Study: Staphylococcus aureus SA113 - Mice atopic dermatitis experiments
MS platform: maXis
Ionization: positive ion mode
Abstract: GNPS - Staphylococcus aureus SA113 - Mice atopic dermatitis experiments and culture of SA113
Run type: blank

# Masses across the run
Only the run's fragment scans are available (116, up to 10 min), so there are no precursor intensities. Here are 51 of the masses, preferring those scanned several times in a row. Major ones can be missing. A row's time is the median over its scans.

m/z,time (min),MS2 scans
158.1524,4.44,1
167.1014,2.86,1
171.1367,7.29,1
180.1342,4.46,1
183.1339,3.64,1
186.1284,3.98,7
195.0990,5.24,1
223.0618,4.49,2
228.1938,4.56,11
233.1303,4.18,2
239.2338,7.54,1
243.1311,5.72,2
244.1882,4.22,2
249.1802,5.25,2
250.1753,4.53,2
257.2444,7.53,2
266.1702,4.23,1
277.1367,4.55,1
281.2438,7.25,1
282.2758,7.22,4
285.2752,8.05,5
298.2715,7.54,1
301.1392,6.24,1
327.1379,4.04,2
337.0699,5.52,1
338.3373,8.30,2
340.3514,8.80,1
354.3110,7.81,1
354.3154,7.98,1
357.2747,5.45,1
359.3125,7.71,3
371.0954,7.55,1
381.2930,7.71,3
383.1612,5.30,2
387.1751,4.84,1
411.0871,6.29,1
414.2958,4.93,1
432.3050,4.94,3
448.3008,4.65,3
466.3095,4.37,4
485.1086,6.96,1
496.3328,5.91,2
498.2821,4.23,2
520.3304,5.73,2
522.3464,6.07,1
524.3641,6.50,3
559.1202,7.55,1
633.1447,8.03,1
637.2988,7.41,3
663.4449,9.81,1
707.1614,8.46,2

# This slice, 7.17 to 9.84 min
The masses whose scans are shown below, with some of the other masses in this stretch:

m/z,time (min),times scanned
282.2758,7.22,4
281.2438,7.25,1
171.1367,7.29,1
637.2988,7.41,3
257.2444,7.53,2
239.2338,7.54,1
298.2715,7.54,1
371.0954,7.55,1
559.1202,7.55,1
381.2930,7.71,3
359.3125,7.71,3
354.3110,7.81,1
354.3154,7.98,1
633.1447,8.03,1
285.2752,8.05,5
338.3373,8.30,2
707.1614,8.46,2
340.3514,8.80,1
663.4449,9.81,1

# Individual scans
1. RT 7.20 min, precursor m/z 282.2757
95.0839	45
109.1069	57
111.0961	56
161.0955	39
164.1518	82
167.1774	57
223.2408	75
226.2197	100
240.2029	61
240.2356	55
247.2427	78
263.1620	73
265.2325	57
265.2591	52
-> The ion is C18H36NO+. This scan alone may not settle the call.

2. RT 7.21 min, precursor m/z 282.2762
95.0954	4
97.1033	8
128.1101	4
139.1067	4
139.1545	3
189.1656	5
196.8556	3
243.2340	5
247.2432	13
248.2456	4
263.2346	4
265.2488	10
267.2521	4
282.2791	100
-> Tentatively the lipid FA 18:1 amide (C18H35NO, [M+H]+).

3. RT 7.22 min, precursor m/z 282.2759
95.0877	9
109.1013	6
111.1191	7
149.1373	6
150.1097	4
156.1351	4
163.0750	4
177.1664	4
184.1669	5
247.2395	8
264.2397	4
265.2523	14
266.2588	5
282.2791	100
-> Probably FA 18:1 amide, C18H35NO, as [M+H]+.

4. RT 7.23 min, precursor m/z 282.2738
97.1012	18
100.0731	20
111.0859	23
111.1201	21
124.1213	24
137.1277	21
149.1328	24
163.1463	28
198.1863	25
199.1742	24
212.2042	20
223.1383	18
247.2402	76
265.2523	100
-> Precursor loses H2O + NH3 to 247.2402. No formula scored well. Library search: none.

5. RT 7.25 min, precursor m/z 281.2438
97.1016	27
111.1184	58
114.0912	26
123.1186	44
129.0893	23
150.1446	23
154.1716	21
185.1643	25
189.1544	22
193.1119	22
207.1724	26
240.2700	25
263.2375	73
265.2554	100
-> Best ion formula, uncertain: C18H33O2+. Some main peaks are unassigned, so the spectrum may be mixed.

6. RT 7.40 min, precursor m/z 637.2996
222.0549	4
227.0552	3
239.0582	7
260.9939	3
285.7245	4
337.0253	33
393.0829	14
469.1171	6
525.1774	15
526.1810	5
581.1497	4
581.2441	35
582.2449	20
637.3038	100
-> Precursor loses C4H8 to 581.2441. No formula scored well. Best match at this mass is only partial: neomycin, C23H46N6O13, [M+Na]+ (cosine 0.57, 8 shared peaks).

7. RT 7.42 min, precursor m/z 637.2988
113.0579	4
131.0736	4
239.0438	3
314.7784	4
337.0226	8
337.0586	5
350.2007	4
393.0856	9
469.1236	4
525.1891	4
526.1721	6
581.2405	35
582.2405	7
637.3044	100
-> Precursor loses C4H8 to 581.2405. No formula scored well. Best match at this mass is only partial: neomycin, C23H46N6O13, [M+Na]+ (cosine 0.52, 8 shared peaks).

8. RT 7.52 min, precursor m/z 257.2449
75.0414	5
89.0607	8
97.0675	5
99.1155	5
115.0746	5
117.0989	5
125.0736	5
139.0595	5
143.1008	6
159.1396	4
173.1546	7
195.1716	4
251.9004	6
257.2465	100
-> C16H33O2+; most likely C16H32O2 as [M+H]+. No structure assigned.

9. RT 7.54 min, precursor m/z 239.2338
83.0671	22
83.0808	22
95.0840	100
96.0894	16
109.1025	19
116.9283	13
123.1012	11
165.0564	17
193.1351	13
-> The ion is C16H31O+. This scan alone may not settle the call. Some main peaks are unassigned, so the spectrum may be mixed.

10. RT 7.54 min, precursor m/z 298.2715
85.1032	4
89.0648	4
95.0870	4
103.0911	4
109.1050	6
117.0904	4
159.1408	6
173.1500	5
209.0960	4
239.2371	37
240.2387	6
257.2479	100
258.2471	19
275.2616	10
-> Best ion formula, uncertain: C18H36NO2+. This ion alone may not settle the call. Confidence 0.65.
Assigned peaks:
- m/z 239.2371 C16H31O+ loss of C2H5NO
- m/z 257.2479 C16H33O2+ loss of C2H3N

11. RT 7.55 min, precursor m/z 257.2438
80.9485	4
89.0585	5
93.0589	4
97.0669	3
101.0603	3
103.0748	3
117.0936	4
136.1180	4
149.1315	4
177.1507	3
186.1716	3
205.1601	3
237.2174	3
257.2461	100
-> The ion is C16H33O2+. This scan alone may not settle the call.

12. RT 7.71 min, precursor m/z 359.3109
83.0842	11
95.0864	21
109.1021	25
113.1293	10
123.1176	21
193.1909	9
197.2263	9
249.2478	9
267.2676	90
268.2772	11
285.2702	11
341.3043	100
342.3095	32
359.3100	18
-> Probably MG 18:0, C21H42O4, as [M+H]+. Confidence 0.72.
Assigned peaks:
- m/z 83.0842 C6H11+
- m/z 95.0864 C7H11+
- m/z 109.1021 C8H13+
- m/z 123.1176 C9H15+
- m/z 197.2263 C14H29+
- m/z 267.2676 C18H35O+ loss of C3H8O3
- m/z 341.3043 C21H41O3+ loss of H2O

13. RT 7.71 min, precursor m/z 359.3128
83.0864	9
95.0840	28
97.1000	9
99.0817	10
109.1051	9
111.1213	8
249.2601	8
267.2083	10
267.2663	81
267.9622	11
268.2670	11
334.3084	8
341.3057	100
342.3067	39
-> Tentatively the lipid MG 18:0 (C21H42O4, [M+H]+). This scan alone may not settle the call. Confidence 0.60.
Assigned peaks:
- m/z 83.0864 C6H11+
- m/z 97.1000 C7H13+
- m/z 99.0817 C6H11O+
- m/z 249.2601 C18H33+
- m/z 267.2663 C18H35O+ loss of C3H8O3
- m/z 341.3057 C21H41O3+ loss of H2O

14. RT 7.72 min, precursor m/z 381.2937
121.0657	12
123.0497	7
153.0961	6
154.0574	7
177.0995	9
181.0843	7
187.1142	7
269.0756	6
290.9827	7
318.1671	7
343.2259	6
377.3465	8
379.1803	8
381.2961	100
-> Appears at about the same time as scan 12, and together they fit one molecule, C21H42O4, as [M+H]+ there and [M+Na]+ here. The ion is then C21H42NaO4+.

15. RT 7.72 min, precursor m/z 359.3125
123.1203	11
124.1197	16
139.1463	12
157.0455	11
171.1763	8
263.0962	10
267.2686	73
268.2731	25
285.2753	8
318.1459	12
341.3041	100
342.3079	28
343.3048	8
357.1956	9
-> Tentatively the lipid MG 18:0 (C21H42O4, [M+H]+). This scan alone may not settle the call. Confidence 0.60.
Assigned peaks:
- m/z 171.1763 C11H23O+
- m/z 267.2686 C18H35O+ loss of C3H8O3
- m/z 341.3041 C21H41O3+ loss of H2O

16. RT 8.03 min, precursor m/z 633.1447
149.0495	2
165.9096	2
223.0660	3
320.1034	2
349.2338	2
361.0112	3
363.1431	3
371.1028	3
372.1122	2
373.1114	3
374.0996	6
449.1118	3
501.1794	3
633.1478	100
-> Best ion formula, uncertain: C27H30NaO16+. This scan alone may not settle the call. Confidence 0.76.

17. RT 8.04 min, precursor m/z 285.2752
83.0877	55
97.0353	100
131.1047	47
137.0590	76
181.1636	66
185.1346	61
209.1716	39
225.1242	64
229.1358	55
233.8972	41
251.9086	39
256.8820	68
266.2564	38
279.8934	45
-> Best ion formula, uncertain: C18H37O2+. This scan alone may not settle the call.

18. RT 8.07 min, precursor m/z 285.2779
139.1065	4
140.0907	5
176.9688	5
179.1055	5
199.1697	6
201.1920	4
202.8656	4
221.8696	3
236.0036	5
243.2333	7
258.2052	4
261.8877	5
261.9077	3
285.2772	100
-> Best ion formula, uncertain: C18H37O2+. This scan alone may not settle the call.

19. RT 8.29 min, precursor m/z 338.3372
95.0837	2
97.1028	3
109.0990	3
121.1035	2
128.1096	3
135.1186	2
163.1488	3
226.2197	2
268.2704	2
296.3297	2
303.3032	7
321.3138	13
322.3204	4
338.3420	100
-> Probably FA 22:1 amide, C22H43NO, as [M+H]+. Confidence 0.76.
Assigned peaks:
- m/z 97.1028 C7H13+
- m/z 135.1186 C10H15+
- m/z 163.1488 C12H19+
- m/z 296.3297 C20H42N+ loss of C2H2O
- m/z 303.3032 C22H39+ loss of H2O + NH3
- m/z 321.3138 C22H41O+ loss of NH3
- m/z 338.3420 precursor

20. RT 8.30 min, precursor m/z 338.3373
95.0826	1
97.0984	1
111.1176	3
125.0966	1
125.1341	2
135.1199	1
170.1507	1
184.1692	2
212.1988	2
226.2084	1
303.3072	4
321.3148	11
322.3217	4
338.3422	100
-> C22H44NO+; most likely C22H43NO as [M+H]+. No structure assigned. Confidence 0.96. Class: Fatty Acyls.
Assigned peaks:
- m/z 111.1176 C8H15+
- m/z 125.0966 C8H13O+
- m/z 125.1341 C9H17+
- m/z 184.1692 C11H22NO+
- m/z 303.3072 C22H39+ loss of H2O + NH3
- m/z 321.3148 C22H41O+ loss of NH3
- m/z 338.3422 precursor

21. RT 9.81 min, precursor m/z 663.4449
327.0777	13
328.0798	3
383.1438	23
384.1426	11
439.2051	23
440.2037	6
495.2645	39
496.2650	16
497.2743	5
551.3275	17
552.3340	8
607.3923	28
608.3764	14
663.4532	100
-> Likely Tris(2,4-di-tert-butylphenyl)phosphate, CC(C)(C)c1ccc(OP(=O)(Oc2ccc(C(C)(C)C)cc2C(C)(C)C)Oc2ccc(C(C)(C)C)cc2C(C)(C)C)c(C(C)(C)C)c1 (C42H63O4P, [M+H]+). Confidence 0.80. Class: Organic phosphoric acids and derivatives.
Assigned peaks:
- m/z 327.0777 C18H16O4P+
- m/z 383.1438 C22H24O4P+
- m/z 439.2051 C26H32O4P+
- m/z 495.2645 C30H40O4P+
- m/z 551.3275 C34H48O4P+
- m/z 607.3923 C38H56O4P+ loss of C4H8
- m/z 663.4532 precursor
Possible structures for C42H63O4P [M+H]+ (probability):
- Tris(2,4-di-tert-butylphenyl)phosphate, CC(C)(C)c1ccc(OP(=O)(Oc2ccc(C(C)(C)C)cc2C(C)(C)C)Oc2ccc(C(C)(C)C)cc2C(C)(C)C)c(C(C)(C)C)c1: 0.80
- not listed: 0.20

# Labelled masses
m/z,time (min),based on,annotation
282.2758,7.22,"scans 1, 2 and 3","likely FA 18:1 amide, C18H35NO [M+H]+, usually a lab contaminant"
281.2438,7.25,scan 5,tentatively C18H33O2+ (the spectrum may be mixed)
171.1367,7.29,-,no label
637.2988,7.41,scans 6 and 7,no label
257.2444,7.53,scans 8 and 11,probably C16H32O2 [M+H]+
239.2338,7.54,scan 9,probably C16H31O+ (the spectrum may be mixed)
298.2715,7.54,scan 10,tentatively C18H36NO2+
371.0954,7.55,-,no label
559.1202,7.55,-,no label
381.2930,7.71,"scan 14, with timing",probably [M+Na]+ of the molecule that gives 359.3125 (likely MG 18:0)
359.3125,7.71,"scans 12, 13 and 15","likely MG 18:0, C21H42O4 [M+H]+"
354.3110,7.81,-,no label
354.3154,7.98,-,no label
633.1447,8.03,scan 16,tentatively C27H30NaO16+
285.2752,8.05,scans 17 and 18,tentatively C18H37O2+
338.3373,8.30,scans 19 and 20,"likely FA 22:1 amide, C22H43NO [M+H]+, usually a lab contaminant"
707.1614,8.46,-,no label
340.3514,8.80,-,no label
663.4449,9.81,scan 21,"likely Tris(2,4-di-tert-butylphenyl)phosphate, C42H63O4P [M+H]+, usually a lab contaminant"

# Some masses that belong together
- At 7.71 min, 2 masses probably come from one molecule, likely MG 18:0 (C21H42O4): 359.3125 [M+H]+ and 381.2930 [M+Na]+.